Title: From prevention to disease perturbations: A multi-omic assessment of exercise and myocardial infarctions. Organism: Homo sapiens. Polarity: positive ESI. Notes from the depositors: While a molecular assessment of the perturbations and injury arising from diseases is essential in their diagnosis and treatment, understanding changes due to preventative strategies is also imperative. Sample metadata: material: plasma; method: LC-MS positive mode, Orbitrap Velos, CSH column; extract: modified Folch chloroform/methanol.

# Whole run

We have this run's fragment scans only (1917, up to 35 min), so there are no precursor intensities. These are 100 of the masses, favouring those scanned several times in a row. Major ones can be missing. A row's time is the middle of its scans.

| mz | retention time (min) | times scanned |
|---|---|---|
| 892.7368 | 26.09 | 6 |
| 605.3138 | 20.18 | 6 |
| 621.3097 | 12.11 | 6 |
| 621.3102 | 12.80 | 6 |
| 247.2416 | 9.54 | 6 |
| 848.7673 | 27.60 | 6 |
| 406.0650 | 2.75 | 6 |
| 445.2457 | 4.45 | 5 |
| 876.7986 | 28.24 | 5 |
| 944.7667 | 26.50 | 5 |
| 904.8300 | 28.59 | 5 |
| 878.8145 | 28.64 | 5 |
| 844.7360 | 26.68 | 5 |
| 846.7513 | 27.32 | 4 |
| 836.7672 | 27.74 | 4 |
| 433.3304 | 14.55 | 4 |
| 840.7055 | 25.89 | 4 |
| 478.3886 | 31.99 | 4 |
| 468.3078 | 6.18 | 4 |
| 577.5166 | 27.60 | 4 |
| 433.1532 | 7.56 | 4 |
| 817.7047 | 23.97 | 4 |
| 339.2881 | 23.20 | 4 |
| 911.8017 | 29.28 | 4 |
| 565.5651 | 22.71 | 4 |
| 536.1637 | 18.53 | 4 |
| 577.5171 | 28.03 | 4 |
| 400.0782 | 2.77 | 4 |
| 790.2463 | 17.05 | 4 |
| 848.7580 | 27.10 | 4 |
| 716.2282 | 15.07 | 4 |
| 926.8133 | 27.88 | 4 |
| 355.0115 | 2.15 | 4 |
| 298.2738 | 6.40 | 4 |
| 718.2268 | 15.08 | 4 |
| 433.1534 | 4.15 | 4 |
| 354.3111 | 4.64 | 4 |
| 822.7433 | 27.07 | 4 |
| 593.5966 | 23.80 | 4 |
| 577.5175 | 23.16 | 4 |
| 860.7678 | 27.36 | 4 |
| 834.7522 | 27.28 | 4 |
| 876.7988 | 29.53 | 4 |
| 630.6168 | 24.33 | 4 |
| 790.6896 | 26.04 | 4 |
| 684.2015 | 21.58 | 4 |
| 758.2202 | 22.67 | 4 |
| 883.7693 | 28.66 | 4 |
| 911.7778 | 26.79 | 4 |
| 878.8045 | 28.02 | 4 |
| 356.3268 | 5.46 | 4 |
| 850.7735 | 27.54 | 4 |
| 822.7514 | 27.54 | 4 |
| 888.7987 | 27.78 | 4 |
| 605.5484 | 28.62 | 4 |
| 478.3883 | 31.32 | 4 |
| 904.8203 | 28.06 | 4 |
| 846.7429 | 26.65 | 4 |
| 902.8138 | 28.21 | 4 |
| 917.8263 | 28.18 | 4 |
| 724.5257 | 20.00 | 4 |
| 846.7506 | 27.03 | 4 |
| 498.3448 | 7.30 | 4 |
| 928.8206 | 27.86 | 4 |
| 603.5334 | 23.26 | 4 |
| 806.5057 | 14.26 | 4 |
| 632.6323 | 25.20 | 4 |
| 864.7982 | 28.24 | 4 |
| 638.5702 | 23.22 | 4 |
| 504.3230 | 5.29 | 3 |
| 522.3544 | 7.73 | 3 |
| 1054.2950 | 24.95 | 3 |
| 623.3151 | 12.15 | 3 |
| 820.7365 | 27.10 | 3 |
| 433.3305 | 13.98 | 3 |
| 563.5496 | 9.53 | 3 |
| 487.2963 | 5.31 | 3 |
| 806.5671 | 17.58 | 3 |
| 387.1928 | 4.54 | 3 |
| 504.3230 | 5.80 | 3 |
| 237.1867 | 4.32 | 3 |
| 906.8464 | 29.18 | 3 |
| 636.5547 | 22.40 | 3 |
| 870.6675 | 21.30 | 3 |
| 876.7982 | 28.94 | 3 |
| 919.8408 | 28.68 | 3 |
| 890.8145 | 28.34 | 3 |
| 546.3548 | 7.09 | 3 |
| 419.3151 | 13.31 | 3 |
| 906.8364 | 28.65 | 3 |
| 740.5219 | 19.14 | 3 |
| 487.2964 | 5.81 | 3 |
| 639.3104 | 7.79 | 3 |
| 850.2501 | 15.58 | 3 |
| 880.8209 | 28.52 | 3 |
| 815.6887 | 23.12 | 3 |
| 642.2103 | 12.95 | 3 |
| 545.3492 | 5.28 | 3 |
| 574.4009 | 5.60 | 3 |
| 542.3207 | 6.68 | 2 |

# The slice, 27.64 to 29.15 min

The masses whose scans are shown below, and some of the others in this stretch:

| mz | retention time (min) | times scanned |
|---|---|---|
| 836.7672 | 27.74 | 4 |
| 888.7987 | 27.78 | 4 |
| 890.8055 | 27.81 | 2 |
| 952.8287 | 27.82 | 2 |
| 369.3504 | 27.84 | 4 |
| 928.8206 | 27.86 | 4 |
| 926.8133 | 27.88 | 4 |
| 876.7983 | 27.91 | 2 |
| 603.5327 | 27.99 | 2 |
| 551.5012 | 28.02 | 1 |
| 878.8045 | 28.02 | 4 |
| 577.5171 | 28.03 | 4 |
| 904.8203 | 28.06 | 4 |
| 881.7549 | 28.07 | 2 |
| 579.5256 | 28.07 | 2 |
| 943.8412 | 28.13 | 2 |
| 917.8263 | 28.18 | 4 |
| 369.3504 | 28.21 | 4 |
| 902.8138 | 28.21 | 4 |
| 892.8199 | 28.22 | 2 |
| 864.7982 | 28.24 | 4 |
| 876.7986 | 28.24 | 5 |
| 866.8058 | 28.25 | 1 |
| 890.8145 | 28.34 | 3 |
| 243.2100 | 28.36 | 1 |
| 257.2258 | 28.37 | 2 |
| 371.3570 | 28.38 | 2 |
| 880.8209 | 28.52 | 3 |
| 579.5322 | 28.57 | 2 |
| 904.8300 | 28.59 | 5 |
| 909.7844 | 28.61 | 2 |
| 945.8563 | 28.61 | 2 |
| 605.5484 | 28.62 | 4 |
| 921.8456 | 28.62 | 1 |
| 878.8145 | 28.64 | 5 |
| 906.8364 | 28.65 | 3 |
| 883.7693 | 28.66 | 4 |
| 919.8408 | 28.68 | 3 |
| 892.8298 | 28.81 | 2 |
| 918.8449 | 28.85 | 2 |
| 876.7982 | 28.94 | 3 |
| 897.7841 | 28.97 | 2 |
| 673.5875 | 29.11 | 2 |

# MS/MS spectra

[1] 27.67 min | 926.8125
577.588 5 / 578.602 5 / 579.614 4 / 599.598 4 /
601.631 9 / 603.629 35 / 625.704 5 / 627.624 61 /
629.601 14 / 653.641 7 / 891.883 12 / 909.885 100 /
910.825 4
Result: Ion formula C59H108NO6+; adduct and structure open. A better scan would help confirm this. Much of the strong signal is not assigned to this ion.

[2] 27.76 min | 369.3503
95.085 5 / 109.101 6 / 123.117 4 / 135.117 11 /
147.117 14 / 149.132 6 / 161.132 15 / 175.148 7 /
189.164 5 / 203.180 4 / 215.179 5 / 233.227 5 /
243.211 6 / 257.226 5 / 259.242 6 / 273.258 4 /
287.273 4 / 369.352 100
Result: Ion formula C27H45+; adduct and structure open. Estimated probability 1.00.
Assigned peaks: 95.085 = C7H11+ | 109.101 = C8H13+ | 123.117 = C9H15+ | 135.117 = C10H15+ | 147.117 = C11H15+ | 149.132 = C11H17+ | 161.132 = C12H17+ | 175.148 = C13H19+ (loss of C14H26) | 189.164 = C14H21+ (loss of C13H24) | 203.180 = C15H23+ (loss of C12H22) | 215.179 = C16H23+ (loss of C11H22) | 233.227 = C17H29+ (loss of C10H16) | 243.211 = C18H27+ (loss of C9H18) | 257.226 = C19H29+ (loss of C8H16) | 259.242 = C19H31+ (loss of C8H14) | 273.258 = C20H33+ (loss of C7H12) | 287.273 = C21H35+ (loss of C6H10) | 369.352 = C27H45+ precursor

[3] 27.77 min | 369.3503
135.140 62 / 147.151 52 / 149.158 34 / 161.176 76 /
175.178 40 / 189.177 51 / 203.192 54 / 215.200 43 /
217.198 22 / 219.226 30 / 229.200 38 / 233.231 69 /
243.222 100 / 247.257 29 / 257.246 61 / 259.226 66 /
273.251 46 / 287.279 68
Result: Ion formula C27H45+; adduct and structure open. A better scan would help confirm this. Much of the strong signal is not assigned to this ion.

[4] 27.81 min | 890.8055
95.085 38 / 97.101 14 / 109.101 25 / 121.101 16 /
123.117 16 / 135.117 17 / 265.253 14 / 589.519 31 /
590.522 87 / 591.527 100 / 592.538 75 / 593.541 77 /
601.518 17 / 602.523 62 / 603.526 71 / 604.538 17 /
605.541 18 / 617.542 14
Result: Best ion formula, uncertain: C56H106NO6+. The selected precursor is its M+2 isotope peak.

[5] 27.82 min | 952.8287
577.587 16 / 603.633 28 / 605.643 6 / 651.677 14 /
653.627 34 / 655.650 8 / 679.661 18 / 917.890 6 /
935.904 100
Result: Best ion formula, uncertain: C61H110NO6+. A better scan would help confirm this.

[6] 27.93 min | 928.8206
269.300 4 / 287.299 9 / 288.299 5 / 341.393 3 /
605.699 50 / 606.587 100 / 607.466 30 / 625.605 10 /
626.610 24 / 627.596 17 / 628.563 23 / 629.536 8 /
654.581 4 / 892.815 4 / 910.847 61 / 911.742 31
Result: Best ion formula, uncertain: C59H108NO6+. The selected precursor is its M+2 isotope peak.

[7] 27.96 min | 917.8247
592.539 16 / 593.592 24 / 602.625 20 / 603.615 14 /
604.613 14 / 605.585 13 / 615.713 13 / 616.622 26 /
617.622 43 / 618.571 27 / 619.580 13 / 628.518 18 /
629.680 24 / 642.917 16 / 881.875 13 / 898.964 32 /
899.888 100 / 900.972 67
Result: Best ion formula, uncertain: C57H109N2O6+. A better scan would help confirm this.

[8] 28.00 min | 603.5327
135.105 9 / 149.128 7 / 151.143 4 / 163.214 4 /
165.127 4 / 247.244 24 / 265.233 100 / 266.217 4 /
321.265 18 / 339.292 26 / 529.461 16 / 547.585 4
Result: Best ion formula, uncertain: C39H71O4+.

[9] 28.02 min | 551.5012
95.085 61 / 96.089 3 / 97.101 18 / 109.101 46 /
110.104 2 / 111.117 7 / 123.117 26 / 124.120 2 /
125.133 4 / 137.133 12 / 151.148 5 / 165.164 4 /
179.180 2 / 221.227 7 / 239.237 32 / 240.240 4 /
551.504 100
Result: Ion formula C35H67O4+; adduct and structure open. Estimated probability 1.00.
Assigned peaks: 95.085 = C7H11+ | 97.101 = C7H13+ | 109.101 = C8H13+ | 111.117 = C8H15+ | 123.117 = C9H15+ | 125.133 = C9H17+ | 137.133 = C10H17+ | 151.148 = C11H19+ | 165.164 = C12H21+ | 221.227 = C16H29+ | 239.237 = C16H31O+ | 551.504 = C35H67O4+ precursor

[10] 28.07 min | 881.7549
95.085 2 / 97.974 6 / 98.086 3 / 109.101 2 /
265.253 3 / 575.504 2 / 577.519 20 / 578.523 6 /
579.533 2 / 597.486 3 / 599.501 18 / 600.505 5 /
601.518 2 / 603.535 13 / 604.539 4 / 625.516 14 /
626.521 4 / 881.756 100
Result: Ion C55H102NaO6+, likely [M+Na]+ of C55H102O6; structure open. Estimated probability 0.96.
Assigned peaks: 95.085 = C7H11+ | 109.101 = C8H13+ | 265.253 = C18H33O+ | 575.504 = C37H67O4+ | 597.486 = C37H66NaO4+ | 625.516 = C39H70NaO4+ | 881.756 = C55H102NaO6+ precursor

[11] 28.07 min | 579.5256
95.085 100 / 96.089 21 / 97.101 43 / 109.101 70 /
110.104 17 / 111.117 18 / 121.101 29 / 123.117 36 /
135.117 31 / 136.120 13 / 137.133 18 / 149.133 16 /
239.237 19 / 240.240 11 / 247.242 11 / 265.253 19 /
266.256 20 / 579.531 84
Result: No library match. Formula candidates: C37H72O2P+ 0.85. If right, neutral C37H71O2P, [M+H]+. Small ions: 149.133 C11H17+, 137.133 C10H17+, 135.117 C10H15+, 123.117 C9H15+, 121.101 C9H13+, 111.117 C8H15+, 109.101 C8H13+, 97.101 C7H13+, 95.085 C7H11+.

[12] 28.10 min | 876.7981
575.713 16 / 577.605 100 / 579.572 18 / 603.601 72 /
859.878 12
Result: Best ion formula, uncertain: C55H106NO6+. A better scan would help confirm this.

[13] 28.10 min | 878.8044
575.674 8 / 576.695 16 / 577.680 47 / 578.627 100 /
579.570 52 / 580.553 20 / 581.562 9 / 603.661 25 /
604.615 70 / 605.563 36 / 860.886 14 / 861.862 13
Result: Ion formula C55H106NO6+; adduct and structure open. The selected precursor is its M+2 isotope peak.

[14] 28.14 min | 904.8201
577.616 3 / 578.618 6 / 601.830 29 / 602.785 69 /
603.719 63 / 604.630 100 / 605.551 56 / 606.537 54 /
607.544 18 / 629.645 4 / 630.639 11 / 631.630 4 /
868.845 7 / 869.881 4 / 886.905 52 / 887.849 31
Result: Best ion formula, uncertain: C57H108NO6+. The selected precursor is its M+2 isotope peak.

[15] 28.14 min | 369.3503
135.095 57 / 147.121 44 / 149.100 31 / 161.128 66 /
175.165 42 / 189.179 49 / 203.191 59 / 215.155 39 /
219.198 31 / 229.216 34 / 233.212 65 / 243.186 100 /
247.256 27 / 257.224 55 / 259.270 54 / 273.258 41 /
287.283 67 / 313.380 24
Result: Best ion formula, uncertain: C27H45+. A better scan would help confirm this. Much of the strong signal is not assigned to this ion.

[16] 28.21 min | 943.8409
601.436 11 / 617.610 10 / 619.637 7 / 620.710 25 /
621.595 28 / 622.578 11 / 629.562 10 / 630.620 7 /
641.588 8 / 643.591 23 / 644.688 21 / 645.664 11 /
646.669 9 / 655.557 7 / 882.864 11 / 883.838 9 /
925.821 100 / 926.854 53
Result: Best ion formula, uncertain: C59H111N2O6+. This ion alone may not settle the call.

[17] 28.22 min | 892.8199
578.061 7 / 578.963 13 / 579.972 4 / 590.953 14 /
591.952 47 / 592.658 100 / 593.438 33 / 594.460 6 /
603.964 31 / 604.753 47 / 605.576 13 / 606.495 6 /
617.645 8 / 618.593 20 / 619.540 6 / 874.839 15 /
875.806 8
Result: Best ion formula, uncertain: C56H108NO6+. The selected precursor is its M+2 isotope peak.

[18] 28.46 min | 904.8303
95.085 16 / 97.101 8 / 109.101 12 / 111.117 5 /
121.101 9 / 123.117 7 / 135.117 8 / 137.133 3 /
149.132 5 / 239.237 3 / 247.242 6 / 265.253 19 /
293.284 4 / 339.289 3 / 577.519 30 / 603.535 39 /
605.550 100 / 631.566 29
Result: [M+NH4]+ of TG 54:2, C57H106O6 (rule-based lipid annotation).
Assigned peaks: 95.085 = C7H11+ | 97.101 = C7H13+ | 109.101 = C8H13+ | 111.117 = C8H15+ | 121.101 = C9H13+ | 123.117 = C9H15+ | 135.117 = C10H15+ | 149.132 = C11H17+ | 247.242 = C18H31+ | 265.253 = C18H33O+ | 293.284 = C20H37O+ | 577.519 = C37H69O4+ | 603.535 = C39H71O4+ | 605.550 = C39H73O4+ | 631.566 = C41H75O4+

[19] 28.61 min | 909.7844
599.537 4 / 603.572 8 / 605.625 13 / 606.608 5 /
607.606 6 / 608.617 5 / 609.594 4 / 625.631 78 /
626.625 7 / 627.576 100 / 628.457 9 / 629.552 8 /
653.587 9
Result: Elutes with scan 18, and together they fit one molecule, C57H106O6, as [M+NH4]+ there and [M+Na]+ here. So this ion is probably C57H106NaO6+.

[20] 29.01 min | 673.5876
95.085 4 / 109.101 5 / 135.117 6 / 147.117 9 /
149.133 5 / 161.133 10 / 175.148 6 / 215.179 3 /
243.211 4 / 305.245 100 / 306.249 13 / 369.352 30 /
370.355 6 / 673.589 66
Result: Ion C45H78NaO2+, likely [M+Na]+ of C45H78O2; structure open. Estimated probability 0.97.
Assigned peaks: 95.085 = C7H11+ | 109.101 = C8H13+ | 135.117 = C10H15+ | 147.117 = C11H15+ | 149.133 = C11H17+ | 161.133 = C12H17+ | 175.148 = C13H19+ | 305.245 = C18H34NaO2+ | 369.352 = C27H45+ | 673.589 = C45H78NaO2+ precursor

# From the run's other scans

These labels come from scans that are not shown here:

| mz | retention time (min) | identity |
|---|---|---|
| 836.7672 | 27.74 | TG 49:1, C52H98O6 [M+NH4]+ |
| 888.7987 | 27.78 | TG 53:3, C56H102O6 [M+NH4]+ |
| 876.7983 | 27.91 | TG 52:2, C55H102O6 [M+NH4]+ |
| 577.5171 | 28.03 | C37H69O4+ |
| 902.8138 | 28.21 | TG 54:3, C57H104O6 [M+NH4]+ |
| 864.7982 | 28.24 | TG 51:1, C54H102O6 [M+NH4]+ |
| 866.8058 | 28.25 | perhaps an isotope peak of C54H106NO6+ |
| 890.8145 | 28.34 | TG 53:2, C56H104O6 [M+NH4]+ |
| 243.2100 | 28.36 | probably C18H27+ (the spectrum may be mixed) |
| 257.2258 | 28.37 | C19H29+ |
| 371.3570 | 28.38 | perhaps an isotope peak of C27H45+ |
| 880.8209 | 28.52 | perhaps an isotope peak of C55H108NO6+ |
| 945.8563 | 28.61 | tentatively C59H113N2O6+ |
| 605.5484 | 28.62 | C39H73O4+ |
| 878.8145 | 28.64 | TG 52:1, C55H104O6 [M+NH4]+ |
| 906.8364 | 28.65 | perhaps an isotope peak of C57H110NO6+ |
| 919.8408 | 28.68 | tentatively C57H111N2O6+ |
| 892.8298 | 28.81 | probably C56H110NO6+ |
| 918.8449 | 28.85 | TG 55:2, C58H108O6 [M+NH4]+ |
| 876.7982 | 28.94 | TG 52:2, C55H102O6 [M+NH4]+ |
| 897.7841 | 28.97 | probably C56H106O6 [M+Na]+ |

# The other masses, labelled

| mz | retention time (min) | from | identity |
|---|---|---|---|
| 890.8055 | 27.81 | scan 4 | perhaps an isotope peak of C56H106NO6+ |
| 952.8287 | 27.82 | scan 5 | tentatively C61H110NO6+ |
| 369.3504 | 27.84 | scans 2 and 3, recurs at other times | C27H45+ (perhaps background, or a peak's tail) |
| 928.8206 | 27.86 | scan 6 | perhaps an isotope peak of C59H108NO6+ |
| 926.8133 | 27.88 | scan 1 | probably C59H108NO6+ (the spectrum may be mixed) |
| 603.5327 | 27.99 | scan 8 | tentatively C39H71O4+ |
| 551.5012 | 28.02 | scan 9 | C35H67O4+ |
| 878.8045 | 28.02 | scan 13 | perhaps an isotope peak of C55H106NO6+ |
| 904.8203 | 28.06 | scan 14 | perhaps an isotope peak of C57H108NO6+ |
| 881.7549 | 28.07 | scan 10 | probably C55H102O6 [M+Na]+ |
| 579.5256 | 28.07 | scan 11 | unlabelled |
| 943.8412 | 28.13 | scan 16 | tentatively C59H111N2O6+ |
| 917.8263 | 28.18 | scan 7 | tentatively C57H109N2O6+ |
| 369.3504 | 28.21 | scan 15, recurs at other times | tentatively C27H45+ (the spectrum may be mixed) (perhaps background, or a peak's tail) |
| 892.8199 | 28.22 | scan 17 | perhaps an isotope peak of C56H108NO6+ |
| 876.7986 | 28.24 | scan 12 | tentatively C55H106NO6+ |
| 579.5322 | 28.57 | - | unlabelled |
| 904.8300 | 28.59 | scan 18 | TG 54:2, C57H106O6 [M+NH4]+ |
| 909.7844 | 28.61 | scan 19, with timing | probably [M+Na]+ of the molecule that gives 904.8300 (TG 54:2) |
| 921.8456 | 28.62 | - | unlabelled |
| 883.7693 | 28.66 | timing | probably [M+Na]+ of the molecule that gives 878.8145 (TG 52:1) |
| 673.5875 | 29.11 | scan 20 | probably C45H78O2 [M+Na]+ |

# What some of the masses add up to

- At 28.59 min, 2 masses probably come from one molecule, TG 54:2 (C57H106O6): 904.8300 [M+NH4]+ and 909.7844 [M+Na]+.
- At 28.64 min, 2 masses probably come from one molecule, TG 52:1 (C55H104O6): 878.8145 [M+NH4]+ and 883.7693 [M+Na]+.